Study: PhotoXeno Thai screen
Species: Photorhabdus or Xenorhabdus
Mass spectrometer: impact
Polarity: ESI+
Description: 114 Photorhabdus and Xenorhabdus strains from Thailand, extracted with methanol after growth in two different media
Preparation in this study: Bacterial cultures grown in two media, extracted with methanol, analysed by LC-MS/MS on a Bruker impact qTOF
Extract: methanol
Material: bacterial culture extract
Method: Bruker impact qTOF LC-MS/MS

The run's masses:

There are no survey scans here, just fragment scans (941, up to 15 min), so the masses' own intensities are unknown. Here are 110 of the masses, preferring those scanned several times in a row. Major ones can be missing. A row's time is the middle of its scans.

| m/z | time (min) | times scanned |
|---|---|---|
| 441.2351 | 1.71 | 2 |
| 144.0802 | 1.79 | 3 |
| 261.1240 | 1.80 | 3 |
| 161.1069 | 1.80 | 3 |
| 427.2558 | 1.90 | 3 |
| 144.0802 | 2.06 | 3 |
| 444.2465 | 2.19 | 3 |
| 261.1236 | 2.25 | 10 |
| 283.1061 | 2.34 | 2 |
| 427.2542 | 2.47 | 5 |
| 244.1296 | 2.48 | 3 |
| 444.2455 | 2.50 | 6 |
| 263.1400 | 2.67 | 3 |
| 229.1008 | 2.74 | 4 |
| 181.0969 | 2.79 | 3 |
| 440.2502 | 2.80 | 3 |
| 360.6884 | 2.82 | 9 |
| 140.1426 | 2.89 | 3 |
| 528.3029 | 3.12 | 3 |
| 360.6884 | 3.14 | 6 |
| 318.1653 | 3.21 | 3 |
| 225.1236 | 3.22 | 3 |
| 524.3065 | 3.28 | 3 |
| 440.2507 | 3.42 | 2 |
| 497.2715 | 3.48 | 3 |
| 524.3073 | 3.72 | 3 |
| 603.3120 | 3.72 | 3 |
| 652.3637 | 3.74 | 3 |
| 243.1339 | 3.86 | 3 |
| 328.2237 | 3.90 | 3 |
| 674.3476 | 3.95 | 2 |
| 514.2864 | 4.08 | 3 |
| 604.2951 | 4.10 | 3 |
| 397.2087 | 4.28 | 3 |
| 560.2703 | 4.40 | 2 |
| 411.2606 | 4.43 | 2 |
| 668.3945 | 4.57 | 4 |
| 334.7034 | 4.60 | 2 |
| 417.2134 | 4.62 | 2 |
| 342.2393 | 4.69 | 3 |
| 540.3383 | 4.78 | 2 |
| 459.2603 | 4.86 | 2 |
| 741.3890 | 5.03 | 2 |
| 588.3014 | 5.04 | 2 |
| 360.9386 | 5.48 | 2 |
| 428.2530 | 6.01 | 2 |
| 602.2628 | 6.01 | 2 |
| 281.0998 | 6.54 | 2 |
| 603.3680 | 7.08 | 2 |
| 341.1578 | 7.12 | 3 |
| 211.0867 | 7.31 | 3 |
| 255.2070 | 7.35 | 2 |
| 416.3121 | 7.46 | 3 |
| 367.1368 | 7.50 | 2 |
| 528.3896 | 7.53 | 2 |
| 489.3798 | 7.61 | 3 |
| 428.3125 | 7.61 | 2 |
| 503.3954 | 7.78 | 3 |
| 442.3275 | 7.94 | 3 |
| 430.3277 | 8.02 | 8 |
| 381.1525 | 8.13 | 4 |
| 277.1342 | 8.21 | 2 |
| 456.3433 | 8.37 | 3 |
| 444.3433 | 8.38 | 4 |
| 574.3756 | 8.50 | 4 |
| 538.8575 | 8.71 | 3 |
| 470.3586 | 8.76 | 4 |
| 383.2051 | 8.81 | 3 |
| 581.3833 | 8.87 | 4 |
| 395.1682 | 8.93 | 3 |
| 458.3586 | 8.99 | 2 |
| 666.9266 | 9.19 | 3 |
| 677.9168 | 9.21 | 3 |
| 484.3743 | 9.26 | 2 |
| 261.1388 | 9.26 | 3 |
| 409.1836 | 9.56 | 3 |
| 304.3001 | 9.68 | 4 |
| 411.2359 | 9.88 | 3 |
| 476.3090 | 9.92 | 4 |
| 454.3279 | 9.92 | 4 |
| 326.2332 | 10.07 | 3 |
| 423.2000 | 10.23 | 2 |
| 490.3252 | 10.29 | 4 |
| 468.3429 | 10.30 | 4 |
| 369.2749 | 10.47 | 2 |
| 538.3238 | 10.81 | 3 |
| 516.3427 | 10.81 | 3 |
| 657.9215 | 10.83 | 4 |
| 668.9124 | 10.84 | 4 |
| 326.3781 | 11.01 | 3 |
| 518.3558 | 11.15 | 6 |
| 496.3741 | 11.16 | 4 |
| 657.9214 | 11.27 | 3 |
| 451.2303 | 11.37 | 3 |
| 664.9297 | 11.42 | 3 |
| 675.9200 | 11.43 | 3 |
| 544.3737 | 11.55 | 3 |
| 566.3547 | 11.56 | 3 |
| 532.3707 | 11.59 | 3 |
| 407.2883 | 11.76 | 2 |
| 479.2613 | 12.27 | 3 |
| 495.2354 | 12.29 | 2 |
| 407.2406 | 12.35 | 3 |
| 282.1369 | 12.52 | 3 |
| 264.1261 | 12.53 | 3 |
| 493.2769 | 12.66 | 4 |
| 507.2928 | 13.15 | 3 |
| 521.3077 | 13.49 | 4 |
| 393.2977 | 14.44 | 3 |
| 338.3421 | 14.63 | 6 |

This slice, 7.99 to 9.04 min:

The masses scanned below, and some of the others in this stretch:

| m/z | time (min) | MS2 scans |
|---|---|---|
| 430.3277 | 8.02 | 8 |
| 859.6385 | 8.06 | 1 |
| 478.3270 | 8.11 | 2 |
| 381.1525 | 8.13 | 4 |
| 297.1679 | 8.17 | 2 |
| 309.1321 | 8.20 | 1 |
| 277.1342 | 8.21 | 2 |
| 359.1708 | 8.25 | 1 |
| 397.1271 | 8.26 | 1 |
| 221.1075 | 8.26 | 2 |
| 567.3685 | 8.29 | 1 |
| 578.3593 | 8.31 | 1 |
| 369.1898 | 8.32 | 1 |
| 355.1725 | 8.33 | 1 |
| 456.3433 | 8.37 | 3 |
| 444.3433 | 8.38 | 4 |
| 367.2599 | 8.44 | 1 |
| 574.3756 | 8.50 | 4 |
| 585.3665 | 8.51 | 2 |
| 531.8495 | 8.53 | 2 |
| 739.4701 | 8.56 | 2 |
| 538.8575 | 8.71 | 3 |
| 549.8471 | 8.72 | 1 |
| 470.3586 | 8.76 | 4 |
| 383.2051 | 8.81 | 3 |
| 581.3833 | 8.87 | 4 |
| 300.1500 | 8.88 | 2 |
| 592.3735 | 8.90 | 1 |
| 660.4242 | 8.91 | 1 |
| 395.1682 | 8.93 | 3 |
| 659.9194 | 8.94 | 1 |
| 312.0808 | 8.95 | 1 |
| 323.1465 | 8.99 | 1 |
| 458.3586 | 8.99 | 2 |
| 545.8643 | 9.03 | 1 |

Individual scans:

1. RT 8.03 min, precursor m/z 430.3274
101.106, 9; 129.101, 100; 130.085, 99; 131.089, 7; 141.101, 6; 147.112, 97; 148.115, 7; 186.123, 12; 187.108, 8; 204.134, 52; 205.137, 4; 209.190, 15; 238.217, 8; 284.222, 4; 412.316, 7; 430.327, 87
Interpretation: Ion C22H44N3O5+, likely [M+H]+ of C22H43N3O5; structure open. Class: Polypeptides.
Structure candidates for C22H43N3O5 [M+H]+, most likely first:
  0.22 CCCCCCCCCCCC(O)CC(=O)NCC(=O)NC(CCCCN)C(=O)O (in silico)
  0.78 something else
Assigned peaks:
  430.327 = precursor
  412.316 = C22H42N3O4+ loss of H2O
  284.222 = C16H30NO3+
  238.217 = C15H28NO+
  209.190 = C14H25O+
  187.108 = C8H15N2O3+
  186.123 = C8H16N3O2+
  147.112 = C6H15N2O2+
  141.101 = C7H13N2O+
  130.085 = C6H12NO2+
  101.106 = C5H13N2+

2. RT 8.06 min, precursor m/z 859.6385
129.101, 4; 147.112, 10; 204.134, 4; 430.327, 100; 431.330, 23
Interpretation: Best ion formula, uncertain: C44H87N6O10+. This ion alone may not settle the call.
Assigned peaks:
  147.112 = C6H15N2O2+

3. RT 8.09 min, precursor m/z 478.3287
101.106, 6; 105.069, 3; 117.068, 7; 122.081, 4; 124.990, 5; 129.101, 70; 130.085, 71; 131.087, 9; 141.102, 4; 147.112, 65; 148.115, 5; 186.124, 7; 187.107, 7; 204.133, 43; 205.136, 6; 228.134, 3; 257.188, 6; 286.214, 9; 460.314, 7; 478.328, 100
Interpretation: Best ion formula, uncertain: C26H44N3O5+. Class: Carboxylic acids and derivatives.
Assigned peaks:
  478.328 = precursor
  460.314 = C26H42N3O4+ loss of H2O
  286.214 = C19H28NO+
  257.188 = C18H25O+
  204.133 = C8H18N3O3+
  187.107 = C8H15N2O3+
  147.112 = C6H15N2O2+
  141.102 = C7H13N2O+
  130.085 = C6H12NO2+
  122.081 = C4H12NO3+
  117.068 = C9H9+
  105.069 = C8H9+
  101.106 = C5H13N2+

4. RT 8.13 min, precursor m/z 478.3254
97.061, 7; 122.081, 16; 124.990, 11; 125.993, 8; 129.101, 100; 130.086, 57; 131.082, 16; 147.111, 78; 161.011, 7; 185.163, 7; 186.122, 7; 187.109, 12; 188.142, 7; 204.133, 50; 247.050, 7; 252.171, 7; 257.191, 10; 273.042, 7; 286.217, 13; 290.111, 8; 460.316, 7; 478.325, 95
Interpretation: Best ion formula, uncertain: C26H44N3O5+. Class: Carboxylic acids and derivatives.
Assigned peaks:
  478.325 = precursor
  460.316 = C26H42N3O4+ loss of H2O
  286.217 = C19H28NO+
  204.133 = C8H18N3O3+
  188.142 = C13H18N+
  187.109 = C13H15O+
  186.122 = C8H16N3O2+
  185.163 = C10H21N2O+
  147.111 = C6H15N2O2+
  131.082 = C5H11N2O2+
  130.086 = C6H12NO2+
  125.993 = C3N3O3+
  122.081 = C4H12NO3+

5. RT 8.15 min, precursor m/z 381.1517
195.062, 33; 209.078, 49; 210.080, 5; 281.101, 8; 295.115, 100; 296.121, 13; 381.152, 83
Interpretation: Ion C17H26NaO8+, likely [M+Na]+ of C17H26O8; structure open.
Structure candidates for C17H26O8 [M+Na]+, most likely first:
  0.15 CC1CCC(=O)OC(C)CC(=O)OC(C)CC(=O)OC(C)CC(=O)O1 (in silico)
  0.05 CCC1CC(=O)OC(C)CC(=O)OC(C)CC(=O)OC(C)CC(=O)O1 (in silico)
  0.80 something else
Assigned peaks:
  381.152 = precursor
  281.101 = C14H17O6+

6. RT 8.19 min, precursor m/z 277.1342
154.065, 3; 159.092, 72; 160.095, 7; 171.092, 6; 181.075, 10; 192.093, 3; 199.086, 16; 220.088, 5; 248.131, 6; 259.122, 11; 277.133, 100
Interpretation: Best ion formula, uncertain: C18H17N2O+.
Assigned peaks:
  277.133 = precursor
  259.122 = C18H15N2+ loss of H2O
  199.086 = C12H11N2O+ loss of C6H6
  181.075 = C12H9N2+ loss of C6H8O
  171.092 = C11H11N2+
  159.092 = C10H11N2+
  154.065 = C11H8N+

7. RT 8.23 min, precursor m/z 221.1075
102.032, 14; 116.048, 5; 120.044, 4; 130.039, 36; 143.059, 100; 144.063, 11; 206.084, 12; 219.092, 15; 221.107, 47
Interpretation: Ion C15H13N2+, likely [M+H]+ of C15H12N2; structure open.
Structure candidates for C15H12N2 [M+H]+, most likely first:
  0.37 2-methyl-3-phenylquinoxaline, Cc1nc2ccccc2nc1-c1ccccc1
  0.63 something else
Assigned peaks:
  221.107 = precursor
  143.059 = C9H7N2+ loss of C6H6
  116.048 = C8H6N+
  102.032 = C7H4N+

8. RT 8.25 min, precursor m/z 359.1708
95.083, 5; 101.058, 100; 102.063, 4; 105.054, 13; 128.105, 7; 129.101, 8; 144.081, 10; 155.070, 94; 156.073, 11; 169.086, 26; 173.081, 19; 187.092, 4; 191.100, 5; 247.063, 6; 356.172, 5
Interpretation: Ion C17H27O8+, likely [M+H]+ of C17H26O8; structure open. This ion alone may not settle the call.
Assigned peaks:
  173.081 = C8H13O4+
  169.086 = C9H13O3+
  155.070 = C8H11O3+
  105.054 = C4H9O3+
  101.058 = C5H9O2+

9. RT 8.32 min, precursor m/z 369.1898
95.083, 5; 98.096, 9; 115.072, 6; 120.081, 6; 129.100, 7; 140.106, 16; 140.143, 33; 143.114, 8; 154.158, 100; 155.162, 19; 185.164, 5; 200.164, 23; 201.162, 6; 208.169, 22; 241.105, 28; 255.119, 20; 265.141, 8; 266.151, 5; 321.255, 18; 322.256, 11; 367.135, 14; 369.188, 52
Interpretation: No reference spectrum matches. Tentative formulas, best first: C20H25N4O3+ 0.15. Fragments with one fitting formula: 154.158 C10H20N+, 140.143 C9H18N+, 98.096 C6H12N+.

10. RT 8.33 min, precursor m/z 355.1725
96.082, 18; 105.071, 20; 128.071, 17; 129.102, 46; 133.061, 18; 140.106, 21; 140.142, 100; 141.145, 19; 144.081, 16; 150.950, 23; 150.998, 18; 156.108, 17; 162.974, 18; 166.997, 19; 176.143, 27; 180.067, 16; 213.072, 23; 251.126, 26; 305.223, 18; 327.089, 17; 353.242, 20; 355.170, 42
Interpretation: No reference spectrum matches. No confident formula. Fragments with one fitting formula: 140.142 C9H18N+.

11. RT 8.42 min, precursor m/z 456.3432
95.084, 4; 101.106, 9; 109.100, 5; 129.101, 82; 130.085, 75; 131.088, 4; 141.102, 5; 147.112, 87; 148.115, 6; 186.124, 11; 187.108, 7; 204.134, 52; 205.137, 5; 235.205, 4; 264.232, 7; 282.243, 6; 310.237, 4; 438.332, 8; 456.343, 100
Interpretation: Ion C24H46N3O5+, likely [M+H]+ of C24H45N3O5; structure open. Class: Carboxylic acids and derivatives.
Structure candidates for C24H45N3O5 [M+H]+, most likely first:
  0.17 CCCCCCC=CCCCCCC(O)CC(=O)NCC(=O)NC(CCCCN)C(=O)O (in silico)
  0.83 something else
Assigned peaks:
  456.343 = precursor
  438.332 = C24H44N3O4+ loss of H2O
  310.237 = C18H32NO3+
  282.243 = C17H32NO2+
  264.232 = C17H30NO+
  235.205 = C16H27O+
  147.112 = C6H15N2O2+
  141.102 = C7H13N2O+
  130.085 = C6H12NO2+
  109.100 = C8H13+
  101.106 = C5H13N2+
  95.084 = C7H11+

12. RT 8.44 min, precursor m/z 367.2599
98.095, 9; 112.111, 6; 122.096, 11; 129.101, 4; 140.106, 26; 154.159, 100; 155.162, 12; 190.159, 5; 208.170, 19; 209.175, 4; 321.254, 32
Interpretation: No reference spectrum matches. Tentative formulas, best first: C20H35N2O4+ 0.27. Losses from the precursor: CH2O2 to 321.254. Fragments with one fitting formula: 154.159 C10H20N+, 112.111 C7H14N+, 98.095 C6H12N+.

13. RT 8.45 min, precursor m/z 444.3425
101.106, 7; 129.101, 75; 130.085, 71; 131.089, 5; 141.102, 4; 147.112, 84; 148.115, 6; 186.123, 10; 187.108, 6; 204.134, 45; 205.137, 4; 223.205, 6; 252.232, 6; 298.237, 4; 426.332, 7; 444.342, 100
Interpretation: Ion C23H46N3O5+, likely [M+H]+ of C23H45N3O5; structure open.
Structure candidates for C23H45N3O5 [M+H]+, most likely first:
  0.22 CCCCCCCCCCCCC(O)CC(=O)NCC(=O)NC(CCCCN)C(=O)O (in silico)
  0.78 something else
Assigned peaks:
  444.342 = precursor
  426.332 = C23H44N3O4+ loss of H2O
  298.237 = C17H32NO3+
  252.232 = C16H30NO+
  223.205 = C15H27O+
  187.108 = C8H15N2O3+
  186.123 = C8H16N3O2+
  147.112 = C6H15N2O2+
  141.102 = C7H13N2O+
  130.085 = C6H12NO2+
  101.106 = C5H13N2+

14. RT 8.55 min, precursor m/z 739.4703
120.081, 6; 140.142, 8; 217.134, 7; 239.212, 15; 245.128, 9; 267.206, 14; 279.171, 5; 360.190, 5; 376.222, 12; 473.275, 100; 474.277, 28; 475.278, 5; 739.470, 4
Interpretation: Ion C40H63N6O7+, likely [M+H]+ of C40H62N6O7; structure open. Class: Polypeptides.
Assigned peaks:
  739.470 = precursor
  239.212 = C14H27N2O+
  217.134 = C13H17N2O+
  140.142 = C9H18N+

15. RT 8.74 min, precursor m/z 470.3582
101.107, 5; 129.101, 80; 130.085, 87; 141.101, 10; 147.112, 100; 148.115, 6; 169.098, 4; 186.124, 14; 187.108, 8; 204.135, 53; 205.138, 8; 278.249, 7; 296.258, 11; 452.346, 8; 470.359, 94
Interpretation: Ion C25H48N3O5+, likely [M+H]+ of C25H47N3O5; structure open.
Assigned peaks:
  470.359 = precursor
  452.346 = C25H46N3O4+ loss of H2O
  296.258 = C18H34NO2+
  187.108 = C8H15N2O3+
  169.098 = C13H13+
  147.112 = C6H15N2O2+
  141.101 = C7H13N2O+
  130.085 = C6H12NO2+
  101.107 = C5H13N2+

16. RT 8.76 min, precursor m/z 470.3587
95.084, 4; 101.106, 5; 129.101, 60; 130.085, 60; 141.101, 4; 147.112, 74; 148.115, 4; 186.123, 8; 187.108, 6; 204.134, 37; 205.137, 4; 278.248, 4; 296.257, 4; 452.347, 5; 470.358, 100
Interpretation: Ion C25H48N3O5+, likely [M+H]+ of C25H47N3O5; structure open.
Assigned peaks:
  470.358 = precursor
  452.347 = C25H46N3O4+ loss of H2O
  296.257 = C18H34NO2+
  278.248 = C18H32NO+
  186.123 = C8H16N3O2+
  147.112 = C6H15N2O2+
  141.101 = C7H13N2O+
  130.085 = C6H12NO2+
  101.106 = C5H13N2+
  95.084 = C7H11+

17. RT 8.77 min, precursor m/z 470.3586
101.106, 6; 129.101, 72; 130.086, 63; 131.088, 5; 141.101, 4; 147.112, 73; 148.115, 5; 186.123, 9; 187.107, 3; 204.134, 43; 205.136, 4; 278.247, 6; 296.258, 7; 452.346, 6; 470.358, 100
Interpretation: Ion C25H48N3O5+, likely [M+H]+ of C25H47N3O5; structure open.
Assigned peaks:
  470.358 = precursor
  452.346 = C25H46N3O4+ loss of H2O
  296.258 = C18H34NO2+
  278.247 = C18H32NO+
  204.134 = C8H18N3O3+
  187.107 = C8H15N2O3+
  186.123 = C8H16N3O2+
  147.112 = C6H15N2O2+
  141.101 = C7H13N2O+
  130.086 = C6H12NO2+
  101.106 = C5H13N2+

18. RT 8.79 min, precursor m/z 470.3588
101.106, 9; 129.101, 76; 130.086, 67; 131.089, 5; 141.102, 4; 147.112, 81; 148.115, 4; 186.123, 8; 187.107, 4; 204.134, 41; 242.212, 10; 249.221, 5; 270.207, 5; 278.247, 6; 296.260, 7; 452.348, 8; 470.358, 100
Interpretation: Ion C25H48N3O5+, likely [M+H]+ of C25H47N3O5; structure open.
Assigned peaks:
  470.358 = precursor
  452.348 = C25H46N3O4+ loss of H2O
  296.260 = C18H34NO2+
  278.247 = C18H32NO+
  270.207 = C15H28NO3+
  249.221 = C17H29O+
  242.212 = C14H28NO2+
  204.134 = C8H18N3O3+
  187.107 = C8H15N2O3+
  186.123 = C8H16N3O2+
  147.112 = C6H15N2O2+
  141.102 = C7H13N2O+
  130.086 = C6H12NO2+
  101.106 = C5H13N2+

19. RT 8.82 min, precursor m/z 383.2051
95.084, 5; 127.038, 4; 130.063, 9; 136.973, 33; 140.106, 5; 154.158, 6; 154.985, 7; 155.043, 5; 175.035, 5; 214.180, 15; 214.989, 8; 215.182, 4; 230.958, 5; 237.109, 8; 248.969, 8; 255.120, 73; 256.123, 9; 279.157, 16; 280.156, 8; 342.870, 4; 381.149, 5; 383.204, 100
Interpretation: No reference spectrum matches. No confident formula. Fragments with one fitting formula: 154.158 C10H20N+.

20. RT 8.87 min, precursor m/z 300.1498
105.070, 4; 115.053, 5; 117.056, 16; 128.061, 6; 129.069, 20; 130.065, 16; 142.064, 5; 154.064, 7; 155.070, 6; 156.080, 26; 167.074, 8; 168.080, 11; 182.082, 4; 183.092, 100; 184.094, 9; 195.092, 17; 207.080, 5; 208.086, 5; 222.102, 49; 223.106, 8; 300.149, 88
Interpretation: Ion C20H18N3+, likely [M+H]+ of C20H17N3; structure open.
Structure candidates for C20H17N3 [M+H]+, most likely first:
  0.22 c1ccc(Cc2cnc(Cc3c[nH]c4ccccc34)cn2)cc1 (in silico)
  0.78 something else
Assigned peaks:
  300.149 = precursor
  222.102 = C14H12N3+ loss of C6H6
  208.086 = C13H10N3+ loss of C7H8
  195.092 = C13H11N2+
  183.092 = C12H11N2+
  168.080 = C12H10N+
  156.080 = C11H10N+
  154.064 = C11H8N+
  142.064 = C10H8N+
  130.065 = C9H8N+
  129.069 = C10H9+
  115.053 = C9H7+
  105.070 = C8H9+

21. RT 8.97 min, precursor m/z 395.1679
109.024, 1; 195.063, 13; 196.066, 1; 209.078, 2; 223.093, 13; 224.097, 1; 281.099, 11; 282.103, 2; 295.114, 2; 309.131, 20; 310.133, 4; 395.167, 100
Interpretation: Ion C18H28NaO8+, likely [M+Na]+ of C18H28O8; structure open. Class: Carboxylic acids and derivatives.
Structure candidates for C18H28O8 [M+Na]+, most likely first:
  0.15 CC1CCCC(=O)OC(C)CC(=O)OC(C)CC(=O)OC(C)CC(=O)O1 (in silico)
  0.85 something else
Assigned peaks:
  395.167 = precursor
  109.024 = C4H6NaO2+

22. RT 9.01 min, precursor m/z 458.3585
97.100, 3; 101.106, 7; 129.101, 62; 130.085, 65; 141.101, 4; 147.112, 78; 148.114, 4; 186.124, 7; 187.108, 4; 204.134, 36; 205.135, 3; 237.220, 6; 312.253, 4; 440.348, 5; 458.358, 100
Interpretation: Ion C24H48N3O5+, likely [M+H]+ of C24H47N3O5; structure open.
Structure candidates for C24H47N3O5 [M+H]+, most likely first:
  0.20 CCCCCCCCCCCCCC(O)CC(=O)NCC(=O)NC(CCCCN)C(=O)O (in silico)
  0.80 something else
Assigned peaks:
  458.358 = precursor
  440.348 = C24H46N3O4+ loss of H2O
  312.253 = C18H34NO3+
  237.220 = C16H29O+
  187.108 = C8H15N2O3+
  147.112 = C6H15N2O2+
  141.101 = C7H13N2O+
  130.085 = C6H12NO2+
  101.106 = C5H13N2+
  97.100 = C7H13+

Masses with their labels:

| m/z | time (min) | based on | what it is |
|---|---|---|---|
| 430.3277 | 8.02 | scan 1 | probably C22H43N3O5 [M+H]+ |
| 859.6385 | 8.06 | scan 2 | tentatively C44H87N6O10+ |
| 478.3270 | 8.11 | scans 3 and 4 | tentatively C26H44N3O5+ |
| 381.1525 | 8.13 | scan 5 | probably C17H26O8 [M+Na]+ |
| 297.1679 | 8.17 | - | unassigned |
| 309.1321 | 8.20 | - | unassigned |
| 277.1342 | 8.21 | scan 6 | tentatively C18H17N2O+ |
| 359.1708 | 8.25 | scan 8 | probably C17H26O8 [M+H]+ |
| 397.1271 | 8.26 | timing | probably [M+K]+ of the molecule that gives 359.1708 (C17H26O8) |
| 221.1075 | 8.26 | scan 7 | probably C15H12N2 [M+H]+ |
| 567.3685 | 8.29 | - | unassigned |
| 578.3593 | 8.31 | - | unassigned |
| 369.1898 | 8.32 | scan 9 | unassigned |
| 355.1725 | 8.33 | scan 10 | unassigned |
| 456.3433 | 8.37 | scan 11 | probably C24H45N3O5 [M+H]+ |
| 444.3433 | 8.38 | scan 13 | probably C23H45N3O5 [M+H]+ |
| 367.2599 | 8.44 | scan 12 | unassigned |
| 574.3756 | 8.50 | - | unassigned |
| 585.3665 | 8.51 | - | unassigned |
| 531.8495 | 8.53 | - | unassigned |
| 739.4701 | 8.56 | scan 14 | probably C40H62N6O7 [M+H]+ |
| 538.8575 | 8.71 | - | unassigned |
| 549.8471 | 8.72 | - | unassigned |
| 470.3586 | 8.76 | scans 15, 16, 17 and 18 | probably C25H47N3O5 [M+H]+ |
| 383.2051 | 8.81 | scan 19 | unassigned |
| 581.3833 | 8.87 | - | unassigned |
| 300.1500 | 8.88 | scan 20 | probably C20H17N3 [M+H]+ |
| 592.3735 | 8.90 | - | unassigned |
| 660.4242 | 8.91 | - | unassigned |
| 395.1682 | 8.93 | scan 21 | probably C18H28O8 [M+Na]+ |
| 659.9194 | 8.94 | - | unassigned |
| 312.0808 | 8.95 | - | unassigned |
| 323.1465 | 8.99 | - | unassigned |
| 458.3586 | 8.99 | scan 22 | probably C24H47N3O5 [M+H]+ |
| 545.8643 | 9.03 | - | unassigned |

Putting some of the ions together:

- At 8.25 min, 2 masses probably come from one molecule, C17H26O8: 359.1708 [M+H]+ and 397.1271 [M+K]+.